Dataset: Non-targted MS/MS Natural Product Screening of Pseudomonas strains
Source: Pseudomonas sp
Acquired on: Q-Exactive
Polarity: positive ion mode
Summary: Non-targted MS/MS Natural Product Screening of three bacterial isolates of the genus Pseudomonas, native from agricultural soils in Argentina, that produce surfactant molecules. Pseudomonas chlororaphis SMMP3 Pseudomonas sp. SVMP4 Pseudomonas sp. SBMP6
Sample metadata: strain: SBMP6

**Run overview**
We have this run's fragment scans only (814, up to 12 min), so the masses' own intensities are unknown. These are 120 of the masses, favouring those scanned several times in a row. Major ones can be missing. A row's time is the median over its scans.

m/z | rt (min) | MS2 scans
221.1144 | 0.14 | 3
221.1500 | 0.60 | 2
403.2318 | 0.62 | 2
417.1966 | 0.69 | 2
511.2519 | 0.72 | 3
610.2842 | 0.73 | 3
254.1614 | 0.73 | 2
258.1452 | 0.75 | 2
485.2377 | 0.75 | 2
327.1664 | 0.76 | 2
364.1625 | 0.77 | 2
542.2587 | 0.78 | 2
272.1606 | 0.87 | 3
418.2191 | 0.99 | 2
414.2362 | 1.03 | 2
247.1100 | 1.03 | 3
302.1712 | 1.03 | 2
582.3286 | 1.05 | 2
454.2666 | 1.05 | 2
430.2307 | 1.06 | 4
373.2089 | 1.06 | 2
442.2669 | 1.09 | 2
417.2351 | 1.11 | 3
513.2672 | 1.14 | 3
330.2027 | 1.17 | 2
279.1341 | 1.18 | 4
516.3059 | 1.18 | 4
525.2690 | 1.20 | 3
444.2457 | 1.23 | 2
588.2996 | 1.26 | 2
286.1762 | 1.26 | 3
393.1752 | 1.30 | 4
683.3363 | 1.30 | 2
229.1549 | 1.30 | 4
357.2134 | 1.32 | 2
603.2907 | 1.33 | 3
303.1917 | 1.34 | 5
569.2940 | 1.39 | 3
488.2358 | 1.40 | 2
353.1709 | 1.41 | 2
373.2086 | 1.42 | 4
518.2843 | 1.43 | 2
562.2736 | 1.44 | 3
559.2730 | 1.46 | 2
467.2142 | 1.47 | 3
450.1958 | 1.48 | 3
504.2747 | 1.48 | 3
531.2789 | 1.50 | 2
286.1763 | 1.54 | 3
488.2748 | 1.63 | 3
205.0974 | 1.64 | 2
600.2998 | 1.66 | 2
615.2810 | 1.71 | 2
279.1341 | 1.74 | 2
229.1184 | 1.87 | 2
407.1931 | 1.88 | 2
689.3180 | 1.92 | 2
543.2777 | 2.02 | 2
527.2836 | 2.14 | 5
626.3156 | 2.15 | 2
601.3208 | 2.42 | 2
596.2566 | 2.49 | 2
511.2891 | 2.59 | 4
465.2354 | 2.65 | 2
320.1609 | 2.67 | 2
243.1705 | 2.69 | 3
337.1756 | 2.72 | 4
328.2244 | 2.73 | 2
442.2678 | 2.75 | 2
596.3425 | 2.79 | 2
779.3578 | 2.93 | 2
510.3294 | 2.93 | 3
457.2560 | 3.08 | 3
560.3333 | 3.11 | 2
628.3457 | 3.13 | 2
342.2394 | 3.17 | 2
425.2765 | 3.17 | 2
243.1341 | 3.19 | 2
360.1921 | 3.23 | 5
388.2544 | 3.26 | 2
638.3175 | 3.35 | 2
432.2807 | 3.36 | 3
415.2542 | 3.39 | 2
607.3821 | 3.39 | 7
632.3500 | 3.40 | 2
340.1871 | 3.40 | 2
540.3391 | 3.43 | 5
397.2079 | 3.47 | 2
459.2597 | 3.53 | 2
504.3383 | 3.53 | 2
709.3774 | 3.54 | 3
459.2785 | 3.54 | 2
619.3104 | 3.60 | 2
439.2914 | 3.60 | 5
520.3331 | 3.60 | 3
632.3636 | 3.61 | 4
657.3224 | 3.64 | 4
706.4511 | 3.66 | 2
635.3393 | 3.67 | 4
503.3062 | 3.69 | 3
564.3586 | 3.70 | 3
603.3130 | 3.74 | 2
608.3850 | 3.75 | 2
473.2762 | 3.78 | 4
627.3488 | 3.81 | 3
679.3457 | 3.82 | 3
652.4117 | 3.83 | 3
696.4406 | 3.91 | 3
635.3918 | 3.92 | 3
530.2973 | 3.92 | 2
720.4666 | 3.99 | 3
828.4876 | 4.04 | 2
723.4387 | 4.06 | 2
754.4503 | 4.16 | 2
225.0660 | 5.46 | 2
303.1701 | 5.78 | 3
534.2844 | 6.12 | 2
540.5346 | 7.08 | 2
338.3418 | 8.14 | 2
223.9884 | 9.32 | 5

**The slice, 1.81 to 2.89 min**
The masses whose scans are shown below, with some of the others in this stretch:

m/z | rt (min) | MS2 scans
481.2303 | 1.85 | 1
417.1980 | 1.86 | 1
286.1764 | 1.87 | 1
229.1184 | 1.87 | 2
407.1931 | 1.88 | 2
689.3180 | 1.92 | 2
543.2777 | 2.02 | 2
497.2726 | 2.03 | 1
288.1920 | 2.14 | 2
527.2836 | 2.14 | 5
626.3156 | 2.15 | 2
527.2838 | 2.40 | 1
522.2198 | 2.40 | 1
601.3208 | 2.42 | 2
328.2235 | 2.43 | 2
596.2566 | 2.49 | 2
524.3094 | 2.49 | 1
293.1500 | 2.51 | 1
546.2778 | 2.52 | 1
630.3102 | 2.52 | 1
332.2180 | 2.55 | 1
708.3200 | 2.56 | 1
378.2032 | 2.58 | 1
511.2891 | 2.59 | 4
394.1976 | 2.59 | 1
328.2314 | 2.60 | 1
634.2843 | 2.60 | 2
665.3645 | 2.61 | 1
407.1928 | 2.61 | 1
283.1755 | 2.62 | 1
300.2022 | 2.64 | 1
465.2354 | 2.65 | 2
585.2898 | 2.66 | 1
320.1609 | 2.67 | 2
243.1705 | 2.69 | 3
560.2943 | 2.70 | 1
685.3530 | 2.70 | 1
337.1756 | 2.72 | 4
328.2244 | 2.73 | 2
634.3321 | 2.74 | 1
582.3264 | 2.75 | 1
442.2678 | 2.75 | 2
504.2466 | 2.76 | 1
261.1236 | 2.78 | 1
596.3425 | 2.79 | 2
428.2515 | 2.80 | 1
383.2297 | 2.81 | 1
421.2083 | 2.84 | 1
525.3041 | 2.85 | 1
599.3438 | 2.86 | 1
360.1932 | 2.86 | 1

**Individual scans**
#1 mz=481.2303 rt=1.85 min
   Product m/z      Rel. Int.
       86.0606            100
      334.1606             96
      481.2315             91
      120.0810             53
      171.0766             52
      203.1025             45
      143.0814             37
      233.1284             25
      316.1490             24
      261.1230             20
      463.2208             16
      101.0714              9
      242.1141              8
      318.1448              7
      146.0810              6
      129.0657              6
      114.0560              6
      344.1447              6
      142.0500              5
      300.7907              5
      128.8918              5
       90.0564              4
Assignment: Neutral losses: H2O to 463.2208. Fragments with one fitting formula: 171.0766 C7H11N2O3+, 146.0810 C6H12NO3+, 143.0814 C6H11N2O2+, 142.0500 C6H8NO3+, 129.0657 C5H9N2O2+, 120.0810 C8H10N+, 101.0714 C4H9N2O+, 86.0606 C4H8NO+. Often a marker: 120.0810 (phenylalanine immonium); isomers are possible.

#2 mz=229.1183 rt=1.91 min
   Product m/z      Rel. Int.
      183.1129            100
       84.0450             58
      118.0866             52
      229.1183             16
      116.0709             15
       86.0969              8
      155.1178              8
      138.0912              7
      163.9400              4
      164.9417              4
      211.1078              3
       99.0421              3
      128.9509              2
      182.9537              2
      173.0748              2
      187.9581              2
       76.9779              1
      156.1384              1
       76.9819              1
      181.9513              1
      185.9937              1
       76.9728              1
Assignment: [M+H]+ of C10H16N2O4. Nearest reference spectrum Pyroglutamylvaline, CC(C)C(NC(=O)C1CCC(=O)N1)C(=O)O; the fit is partial, so an isomer is as likely.
Fragment ions:
229.1183 = precursor
211.1078 = C10H15N2O3+ (loss of H2O)
183.1129 = C9H15N2O2+ (loss of CH2O2)
155.1178 = C8H15N2O+ (loss of C2H2O3)
138.0912 = C8H12NO+ (loss of C2H5NO3)
118.0866 = C5H12NO2+ (loss of C5H5NO2)
116.0709 = C5H10NO2+ (loss of C5H7NO2)
86.0969 = C5H12N+ (loss of C5H5NO4)
84.0450 = C4H6NO+ (loss of C6H11NO3)

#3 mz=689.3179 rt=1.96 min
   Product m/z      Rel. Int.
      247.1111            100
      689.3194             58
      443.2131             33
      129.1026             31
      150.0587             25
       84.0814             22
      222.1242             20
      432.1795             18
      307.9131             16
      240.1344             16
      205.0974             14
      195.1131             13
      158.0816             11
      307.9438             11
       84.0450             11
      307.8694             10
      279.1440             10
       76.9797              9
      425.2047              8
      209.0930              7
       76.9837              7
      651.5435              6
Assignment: Fragments with one fitting formula: 158.0816 C7H12NO3+, 129.1026 C6H13N2O+, 84.0814 C5H10N+, 84.0450 C4H6NO+. Often a marker: 84.0814 (lysine or pipecolate immonium); isomers are possible.

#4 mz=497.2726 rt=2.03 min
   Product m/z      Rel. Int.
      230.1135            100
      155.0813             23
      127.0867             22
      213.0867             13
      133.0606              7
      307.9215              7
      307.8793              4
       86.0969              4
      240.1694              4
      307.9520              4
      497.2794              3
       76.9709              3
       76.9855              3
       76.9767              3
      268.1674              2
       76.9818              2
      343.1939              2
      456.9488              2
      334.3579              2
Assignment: [M+H]+ of C22H36N6O7; a weak lead is CCC(C)C(NC(=O)C1CCCN1C(=O)CN)C(=O)N1CCCC1C(=O)NC(CC(N)=O)C(=O)O or something close to it. Likely class: Polypeptides.
Fragment ions:
230.1135 = C9H16N3O4+
213.0867 = C9H13N2O4+
155.0813 = C7H11N2O2+
133.0606 = C4H9N2O3+
127.0867 = C6H11N2O+

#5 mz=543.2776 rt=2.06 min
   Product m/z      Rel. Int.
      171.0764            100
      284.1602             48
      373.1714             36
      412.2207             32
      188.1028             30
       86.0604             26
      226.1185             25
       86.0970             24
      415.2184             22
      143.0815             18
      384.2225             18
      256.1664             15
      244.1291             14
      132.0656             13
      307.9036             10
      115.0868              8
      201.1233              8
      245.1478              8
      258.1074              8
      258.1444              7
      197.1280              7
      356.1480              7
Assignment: C23H39N6O9+; most likely C23H38N6O9 as [M+H]+. No structure assigned.
Fragment ions:
412.2207 = C18H30N5O6+ (loss of C5H9NO3)
284.1602 = C13H22N3O4+
256.1664 = C12H22N3O3+
244.1291 = C10H18N3O4+
226.1185 = C10H16N3O3+
201.1233 = C9H17N2O3+
197.1280 = C10H17N2O2+
188.1028 = C7H14N3O3+
171.0764 = C7H11N2O3+
143.0815 = C6H11N2O2+
132.0656 = C5H10NO3+
115.0868 = C5H11N2O+
86.0970 = C5H12N+
86.0604 = C4H8NO+

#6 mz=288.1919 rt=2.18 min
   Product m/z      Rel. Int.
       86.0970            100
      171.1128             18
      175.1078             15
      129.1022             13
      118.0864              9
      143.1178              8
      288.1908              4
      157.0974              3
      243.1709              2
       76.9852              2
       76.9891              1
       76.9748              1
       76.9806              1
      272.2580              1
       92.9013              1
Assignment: [M+H]+ of C13H25N3O4; a weak lead is Ile-Gly-Val, CCC(C)C(N)C(=O)NCC(=O)NC(C(=O)O)C(C)C or something close to it. Likely class: Polypeptides.
Fragment ions:
288.1908 = precursor
175.1078 = C7H15N2O3+ (loss of C6H11NO)
171.1128 = C8H15N2O2+ (loss of C5H11NO2)
143.1178 = C7H15N2O+ (loss of C6H11NO3)
129.1022 = C6H13N2O+ (loss of C7H13NO3)
118.0864 = C5H12NO2+ (loss of C8H14N2O2)
86.0970 = C5H12N+

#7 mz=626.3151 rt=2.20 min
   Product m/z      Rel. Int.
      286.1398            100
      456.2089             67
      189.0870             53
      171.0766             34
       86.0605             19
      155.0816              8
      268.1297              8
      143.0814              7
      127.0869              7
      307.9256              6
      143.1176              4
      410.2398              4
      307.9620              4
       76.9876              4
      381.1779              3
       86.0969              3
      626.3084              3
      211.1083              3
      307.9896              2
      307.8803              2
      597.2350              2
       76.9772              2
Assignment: C27H44N7O10+; most likely C27H43N7O10 as [M+H]+. No structure assigned.
Fragment ions:
626.3084 = precursor
456.2089 = C19H30N5O8+ (loss of C8H14N2O2)
286.1398 = C12H20N3O5+
268.1297 = C12H18N3O4+
189.0870 = C7H13N2O4+
171.0766 = C7H11N2O3+
155.0816 = C7H11N2O2+
143.1176 = C7H15N2O+
143.0814 = C6H11N2O2+
127.0869 = C6H11N2O+
86.0605 = C4H8NO+

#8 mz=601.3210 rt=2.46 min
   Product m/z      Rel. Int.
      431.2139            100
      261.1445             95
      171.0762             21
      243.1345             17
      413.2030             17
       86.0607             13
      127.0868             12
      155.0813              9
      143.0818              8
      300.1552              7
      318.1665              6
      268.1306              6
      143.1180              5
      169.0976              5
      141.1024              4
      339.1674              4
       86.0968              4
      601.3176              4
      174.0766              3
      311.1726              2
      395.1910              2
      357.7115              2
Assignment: Fragments with one fitting formula: 143.1180 C7H15N2O+, 143.0818 C6H11N2O2+, 127.0868 C6H11N2O+, 86.0607 C4H8NO+.

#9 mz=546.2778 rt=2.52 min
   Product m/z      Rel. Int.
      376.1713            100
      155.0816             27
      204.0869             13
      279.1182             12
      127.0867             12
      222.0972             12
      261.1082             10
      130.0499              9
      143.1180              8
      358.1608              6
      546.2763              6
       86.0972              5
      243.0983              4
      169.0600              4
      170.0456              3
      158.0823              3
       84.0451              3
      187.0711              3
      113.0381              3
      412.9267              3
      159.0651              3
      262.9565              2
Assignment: Fragments with one fitting formula: 155.0816 C7H11N2O2+, 143.1180 C7H15N2O+, 130.0499 C5H8NO3+, 127.0867 C6H11N2O+.

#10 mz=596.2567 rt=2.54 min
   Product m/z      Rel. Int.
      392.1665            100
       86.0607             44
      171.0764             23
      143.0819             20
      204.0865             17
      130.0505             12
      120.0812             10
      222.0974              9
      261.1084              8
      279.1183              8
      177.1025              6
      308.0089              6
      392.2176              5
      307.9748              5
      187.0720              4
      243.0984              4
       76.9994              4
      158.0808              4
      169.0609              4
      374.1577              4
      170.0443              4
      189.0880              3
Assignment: Fragments with one fitting formula: 171.0764 C7H11N2O3+, 143.0819 C6H11N2O2+, 130.0505 C5H8NO3+, 120.0812 C8H10N+, 86.0607 C4H8NO+.

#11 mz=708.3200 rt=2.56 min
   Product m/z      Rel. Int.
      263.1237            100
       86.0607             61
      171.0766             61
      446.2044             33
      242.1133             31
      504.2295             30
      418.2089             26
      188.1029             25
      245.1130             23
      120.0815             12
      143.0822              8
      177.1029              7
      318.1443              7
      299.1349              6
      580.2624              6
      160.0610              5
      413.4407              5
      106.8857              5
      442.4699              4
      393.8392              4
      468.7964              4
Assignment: Fragments with one fitting formula: 171.0766 C7H11N2O3+, 160.0610 C6H10NO4+, 143.0822 C6H11N2O2+, 120.0815 C8H10N+.

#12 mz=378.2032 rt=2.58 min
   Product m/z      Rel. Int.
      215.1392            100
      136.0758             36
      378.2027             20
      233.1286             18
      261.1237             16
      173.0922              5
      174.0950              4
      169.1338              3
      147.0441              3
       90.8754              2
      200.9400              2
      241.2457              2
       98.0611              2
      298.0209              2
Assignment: [M+H]+ of C19H27N3O5; probably Tyr-Pro-Val, CC(C)C(NC(=O)C1CCCN1C(=O)C(N)Cc1ccc(O)cc1)C(=O)O or a near isomer. Likely class: Carboxylic acids and derivatives.
Fragment ions:
378.2027 = precursor
261.1237 = C14H17N2O3+ (loss of C5H11NO2)
233.1286 = C13H17N2O2+ (loss of C6H11NO3)
215.1392 = C10H19N2O3+ (loss of C9H9NO2)
173.0922 = C7H13N2O3+
136.0758 = C8H10NO+

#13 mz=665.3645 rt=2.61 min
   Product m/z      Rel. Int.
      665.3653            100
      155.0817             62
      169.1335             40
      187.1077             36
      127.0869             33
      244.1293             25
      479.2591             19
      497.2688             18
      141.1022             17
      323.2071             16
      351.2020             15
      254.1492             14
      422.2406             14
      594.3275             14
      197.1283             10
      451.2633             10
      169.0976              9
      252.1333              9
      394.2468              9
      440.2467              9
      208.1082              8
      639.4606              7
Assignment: C30H49N8O9+; most likely C30H48N8O9 as [M+H]+. No structure assigned. Likely class: Polypeptides.
Chance of each structure for C30H48N8O9 [M+H]+:
CC(N)C(=O)N1CCCC1C(=O)NCC(=O)N1CCCC1C(=O)NC(C(=O)NCC(=O)N1CCCC1C(=O)NC(C)C(=O)O)C(C)C (in silico): 0.22
something else: 0.78
Fragment ions:
665.3653 = precursor
497.2688 = C17H37N8O9+ (loss of C13H12)
479.2591 = C17H35N8O8+ (loss of C13H14O)
451.2633 = C16H35N8O7+
351.2020 = C16H31O8+
323.2071 = C15H31O7+
254.1492 = C10H18N6O2+•
252.1333 = C10H16N6O2+•
244.1293 = C10H18N3O4+
208.1082 = C10H14N3O2+
197.1283 = C10H17N2O2+
187.1077 = C8H15N2O3+
169.1335 = C9H17N2O+
169.0976 = C8H13N2O2+
155.0817 = C7H11N2O2+
141.1022 = C7H13N2O+
127.0869 = C6H11N2O+

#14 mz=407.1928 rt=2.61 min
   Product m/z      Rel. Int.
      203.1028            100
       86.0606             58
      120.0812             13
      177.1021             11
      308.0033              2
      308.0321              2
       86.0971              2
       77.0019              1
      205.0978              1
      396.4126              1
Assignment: Tentative composition C19H27N4O6+.
Chance of each structure for C19H26N4O6 [M+H]+:
NCC(=O)NC(Cc1ccccc1)C(=O)N1CCCC1C(=O)NC(CO)C(=O)O (in silico): 0.07
NCC(=O)NC(Cc1ccccc1)C(=O)NC(CO)C(=O)N1CCCC1C(=O)O: 0.04
something else: 0.89
Fragment ions:
203.1028 = C8H15N2O4+
177.1021 = C10H13N2O+
120.0812 = C8H10N+
86.0606 = C4H8NO+

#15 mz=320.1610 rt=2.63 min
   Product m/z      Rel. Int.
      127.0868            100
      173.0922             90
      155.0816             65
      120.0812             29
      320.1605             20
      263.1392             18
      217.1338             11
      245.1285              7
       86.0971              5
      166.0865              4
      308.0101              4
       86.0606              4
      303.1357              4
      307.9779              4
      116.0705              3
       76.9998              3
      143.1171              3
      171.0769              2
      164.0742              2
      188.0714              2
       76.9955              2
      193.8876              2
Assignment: [M+H]+ of C16H21N3O4; a weak lead is Gly-Pro-Phe, NCC(=O)N1CCCC1C(=O)NC(Cc1ccccc1)C(=O)O or something close to it.
Chance of each structure for C16H21N3O4 [M+H]+:
Gly-Pro-Phe, NCC(=O)N1CCCC1C(=O)NC(Cc1ccccc1)C(=O)O: 0.39
something else: 0.61
Fragment ions:
320.1605 = precursor
263.1392 = C14H19N2O3+ (loss of C2H3NO)
245.1285 = C14H17N2O2+ (loss of C2H5NO2)
217.1338 = C13H17N2O+ (loss of C3H5NO3)
173.0922 = C7H13N2O3+ (loss of C9H9NO)
166.0865 = C9H12NO2+ (loss of C7H10N2O2)
155.0816 = C7H11N2O2+ (loss of C9H11NO2)
127.0868 = C6H11N2O+ (loss of C10H11NO3)
120.0812 = C8H10N+
86.0971 = C5H12N+
86.0606 = C4H8NO+

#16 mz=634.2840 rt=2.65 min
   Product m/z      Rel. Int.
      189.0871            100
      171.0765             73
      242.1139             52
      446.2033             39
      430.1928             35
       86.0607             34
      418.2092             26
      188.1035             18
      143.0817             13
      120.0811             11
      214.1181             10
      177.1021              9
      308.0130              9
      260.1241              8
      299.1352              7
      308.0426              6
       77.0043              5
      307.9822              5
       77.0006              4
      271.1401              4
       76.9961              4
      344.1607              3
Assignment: C28H40N7O10+; most likely C28H39N7O10 as [M+H]+. No structure assigned. This scan alone may not settle the call.
Fragment ions:
260.1241 = C10H18N3O5+
242.1139 = C10H16N3O4+
189.0871 = C7H13N2O4+
188.1035 = C7H14N3O3+
177.1021 = C10H13N2O+
171.0765 = C7H11N2O3+
143.0817 = C6H11N2O2+
120.0811 = C8H10N+
86.0607 = C4H8NO+

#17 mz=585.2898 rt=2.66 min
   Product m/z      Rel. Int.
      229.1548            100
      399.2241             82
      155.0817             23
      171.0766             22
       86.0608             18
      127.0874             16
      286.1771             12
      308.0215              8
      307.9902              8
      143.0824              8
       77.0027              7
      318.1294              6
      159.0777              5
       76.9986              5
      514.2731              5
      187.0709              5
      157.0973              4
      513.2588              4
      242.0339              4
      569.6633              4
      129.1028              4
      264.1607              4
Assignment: C25H41N6O10+; most likely C25H40N6O10 as [M+H]+. No structure assigned.
Fragment ions:
286.1771 = C13H24N3O4+
229.1548 = C11H21N2O3+
187.0709 = C7H11N2O4+
171.0766 = C7H11N2O3+
159.0777 = C6H11N2O3+
157.0973 = C7H13N2O2+
155.0817 = C7H11N2O2+
143.0824 = C6H11N2O2+
127.0874 = C6H11N2O+
86.0608 = C4H8NO+

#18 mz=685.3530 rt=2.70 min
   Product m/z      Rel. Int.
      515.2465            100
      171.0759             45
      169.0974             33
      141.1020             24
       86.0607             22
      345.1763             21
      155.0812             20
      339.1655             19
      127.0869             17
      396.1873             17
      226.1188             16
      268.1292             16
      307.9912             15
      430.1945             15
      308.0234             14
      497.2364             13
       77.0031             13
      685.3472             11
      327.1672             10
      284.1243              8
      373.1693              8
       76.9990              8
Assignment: Fragments with one fitting formula: 169.0974 C8H13N2O2+, 127.0869 C6H11N2O+, 86.0607 C4H8NO+.

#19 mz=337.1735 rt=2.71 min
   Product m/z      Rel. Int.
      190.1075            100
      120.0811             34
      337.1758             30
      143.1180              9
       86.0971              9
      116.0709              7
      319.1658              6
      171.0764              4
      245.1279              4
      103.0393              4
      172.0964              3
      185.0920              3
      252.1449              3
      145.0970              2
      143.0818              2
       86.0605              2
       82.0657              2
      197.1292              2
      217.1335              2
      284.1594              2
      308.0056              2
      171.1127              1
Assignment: Tentative composition C15H26N2NaO5+. This ion alone may not settle the call.
Fragment ions:
337.1758 = precursor
190.1075 = C8H16NO4+ (loss of C7H10NNaO)
171.0764 = C7H11N2O3+ (loss of C8H15NaO2)
143.1180 = C7H15N2O+ (loss of C8H11NaO4)
120.0811 = C8H10N+
116.0709 = C5H10NO2+
86.0971 = C5H12N+

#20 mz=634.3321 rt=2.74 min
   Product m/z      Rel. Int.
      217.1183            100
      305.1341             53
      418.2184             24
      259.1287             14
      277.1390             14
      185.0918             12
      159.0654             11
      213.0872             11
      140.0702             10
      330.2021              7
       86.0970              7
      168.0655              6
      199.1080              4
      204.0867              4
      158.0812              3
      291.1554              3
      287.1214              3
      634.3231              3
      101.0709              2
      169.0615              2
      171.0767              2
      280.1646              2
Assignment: Fragments with one fitting formula: 168.0655 C8H10NO3+, 159.0654 C7H11O4+, 86.0970 C5H12N+.

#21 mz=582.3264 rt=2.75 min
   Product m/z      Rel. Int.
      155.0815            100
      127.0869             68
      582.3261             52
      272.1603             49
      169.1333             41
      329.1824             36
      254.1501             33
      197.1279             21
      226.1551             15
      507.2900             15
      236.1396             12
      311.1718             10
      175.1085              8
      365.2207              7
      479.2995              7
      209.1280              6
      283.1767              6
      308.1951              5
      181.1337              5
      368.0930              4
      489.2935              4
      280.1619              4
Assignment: Fragments with one fitting formula: 155.0815 C7H11N2O2+, 127.0869 C6H11N2O+.

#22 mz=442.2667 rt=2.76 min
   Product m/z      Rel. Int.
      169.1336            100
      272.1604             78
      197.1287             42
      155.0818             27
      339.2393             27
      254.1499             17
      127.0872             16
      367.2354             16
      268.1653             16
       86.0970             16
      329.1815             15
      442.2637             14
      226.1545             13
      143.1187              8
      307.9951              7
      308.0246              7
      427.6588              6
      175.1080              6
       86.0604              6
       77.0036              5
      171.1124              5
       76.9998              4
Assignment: [M+H]+ of C20H35N5O6; a weak lead is CCC(C)C(N)C(=O)N1CCCC1C(=O)NCC(=O)NC(C(=O)NCC(=O)O)C(C)C or something close to it. Likely class: Polypeptides.
Fragment ions:
442.2637 = precursor
367.2354 = C18H31N4O4+ (loss of C2H5NO2)
339.2393 = C17H31N4O3+ (loss of C3H5NO3)
272.1604 = C12H22N3O4+ (loss of C8H14N2O2)
268.1653 = C13H22N3O3+ (loss of C7H14N2O3)
254.1499 = C12H20N3O3+ (loss of C8H16N2O3)
197.1287 = C10H17N2O2+
175.1080 = C7H15N2O3+
171.1124 = C8H15N2O2+
169.1336 = C9H17N2O+
155.0818 = C7H11N2O2+
143.1187 = C7H15N2O+
127.0872 = C6H11N2O+
86.0970 = C5H12N+
86.0604 = C4H8NO+

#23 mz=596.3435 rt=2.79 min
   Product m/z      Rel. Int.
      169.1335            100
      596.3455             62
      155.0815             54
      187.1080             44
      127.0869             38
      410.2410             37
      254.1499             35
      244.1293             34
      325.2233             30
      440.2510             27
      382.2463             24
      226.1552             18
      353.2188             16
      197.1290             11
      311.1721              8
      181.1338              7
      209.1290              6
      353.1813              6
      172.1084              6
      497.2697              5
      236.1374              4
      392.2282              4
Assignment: Fragments with one fitting formula: 172.1084 C7H14N3O2+, 169.1335 C9H17N2O+, 155.0815 C7H11N2O2+, 127.0869 C6H11N2O+.

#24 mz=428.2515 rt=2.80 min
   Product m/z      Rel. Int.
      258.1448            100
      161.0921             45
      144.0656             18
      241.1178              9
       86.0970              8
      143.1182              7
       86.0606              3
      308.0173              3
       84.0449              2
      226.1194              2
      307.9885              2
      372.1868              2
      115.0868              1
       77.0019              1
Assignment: Fragments with one fitting formula: 161.0921 C6H13N2O3+, 144.0656 C6H10NO3+, 143.1182 C7H15N2O+, 86.0970 C5H12N+.

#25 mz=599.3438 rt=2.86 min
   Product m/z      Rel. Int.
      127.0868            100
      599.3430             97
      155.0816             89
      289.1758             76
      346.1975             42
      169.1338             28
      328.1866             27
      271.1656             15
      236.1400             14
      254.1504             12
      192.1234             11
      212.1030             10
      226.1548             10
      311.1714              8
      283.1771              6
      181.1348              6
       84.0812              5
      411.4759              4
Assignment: Fragments with one fitting formula: 169.1338 C9H17N2O+, 155.0816 C7H11N2O2+, 127.0868 C6H11N2O+. Ranked ion formulas (unconfirmed): C32H47N4O7+ 0.18.

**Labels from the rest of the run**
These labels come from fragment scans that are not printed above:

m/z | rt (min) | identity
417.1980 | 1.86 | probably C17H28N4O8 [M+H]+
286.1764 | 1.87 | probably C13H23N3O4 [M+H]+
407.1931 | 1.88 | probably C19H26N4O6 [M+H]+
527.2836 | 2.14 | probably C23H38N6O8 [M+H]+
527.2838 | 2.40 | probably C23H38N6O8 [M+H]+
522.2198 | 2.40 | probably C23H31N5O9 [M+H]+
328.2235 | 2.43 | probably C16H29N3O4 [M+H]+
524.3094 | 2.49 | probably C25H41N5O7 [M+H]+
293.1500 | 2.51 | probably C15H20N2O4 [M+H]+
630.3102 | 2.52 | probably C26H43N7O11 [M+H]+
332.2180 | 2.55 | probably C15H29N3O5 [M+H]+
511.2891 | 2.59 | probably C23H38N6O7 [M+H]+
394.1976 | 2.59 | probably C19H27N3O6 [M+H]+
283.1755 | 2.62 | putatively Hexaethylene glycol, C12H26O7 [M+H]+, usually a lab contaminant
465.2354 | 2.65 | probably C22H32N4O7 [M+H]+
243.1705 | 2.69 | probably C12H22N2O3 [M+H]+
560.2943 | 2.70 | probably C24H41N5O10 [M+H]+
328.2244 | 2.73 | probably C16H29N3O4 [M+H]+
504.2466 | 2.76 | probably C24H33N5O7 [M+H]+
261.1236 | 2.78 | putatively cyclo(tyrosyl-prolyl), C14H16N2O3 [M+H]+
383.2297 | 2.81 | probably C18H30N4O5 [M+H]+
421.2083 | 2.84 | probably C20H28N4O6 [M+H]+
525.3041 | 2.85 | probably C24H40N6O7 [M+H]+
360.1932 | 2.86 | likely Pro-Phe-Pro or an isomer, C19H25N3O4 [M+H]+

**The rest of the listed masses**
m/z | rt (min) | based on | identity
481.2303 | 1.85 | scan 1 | no label
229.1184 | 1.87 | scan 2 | tentatively Pyroglutamylvaline or an isomer, C10H16N2O4 [M+H]+
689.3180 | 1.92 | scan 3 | no label
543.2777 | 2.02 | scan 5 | probably C23H38N6O9 [M+H]+
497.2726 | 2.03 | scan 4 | tentatively CCC(C)C(NC(=O)C1CCCN1C(=O)CN)C(=O)N1CCCC1C(=O)NC(CC(N)=O)C(=O)O or an isomer, C22H36N6O7 [M+H]+
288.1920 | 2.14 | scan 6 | tentatively Ile-Gly-Val or an isomer, C13H25N3O4 [M+H]+
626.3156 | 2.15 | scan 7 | probably C27H43N7O10 [M+H]+
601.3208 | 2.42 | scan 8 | no label
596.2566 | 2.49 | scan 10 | no label
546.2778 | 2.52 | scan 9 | no label
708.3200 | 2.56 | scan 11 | no label
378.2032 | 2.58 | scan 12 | likely Tyr-Pro-Val or an isomer, C19H27N3O5 [M+H]+
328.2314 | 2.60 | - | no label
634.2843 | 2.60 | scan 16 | probably C28H39N7O10 [M+H]+
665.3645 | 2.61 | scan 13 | probably C30H48N8O9 [M+H]+
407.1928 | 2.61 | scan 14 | tentatively C19H27N4O6+
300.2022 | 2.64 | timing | probably [M+NH4]+ of the molecule that gives 283.1755 (putatively Hexaethylene glycol), usually a lab contaminant
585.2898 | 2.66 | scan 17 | probably C25H40N6O10 [M+H]+
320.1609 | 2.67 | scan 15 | tentatively Gly-Pro-Phe or an isomer, C16H21N3O4 [M+H]+
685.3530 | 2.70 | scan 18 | no label
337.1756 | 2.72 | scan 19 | tentatively C15H26N2NaO5+
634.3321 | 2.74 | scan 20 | no label
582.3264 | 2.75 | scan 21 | no label
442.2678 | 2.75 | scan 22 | tentatively CCC(C)C(N)C(=O)N1CCCC1C(=O)NCC(=O)NC(C(=O)NCC(=O)O)C(C)C or an isomer, C20H35N5O6 [M+H]+
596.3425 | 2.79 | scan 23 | no label
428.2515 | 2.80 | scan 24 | no label
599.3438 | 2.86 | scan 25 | no label

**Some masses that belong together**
- At 2.62 min, 2 masses probably come from one molecule, putatively Hexaethylene glycol (C12H26O7), usually a lab contaminant: 283.1755 [M+H]+ and 300.2022 [M+NH4]+.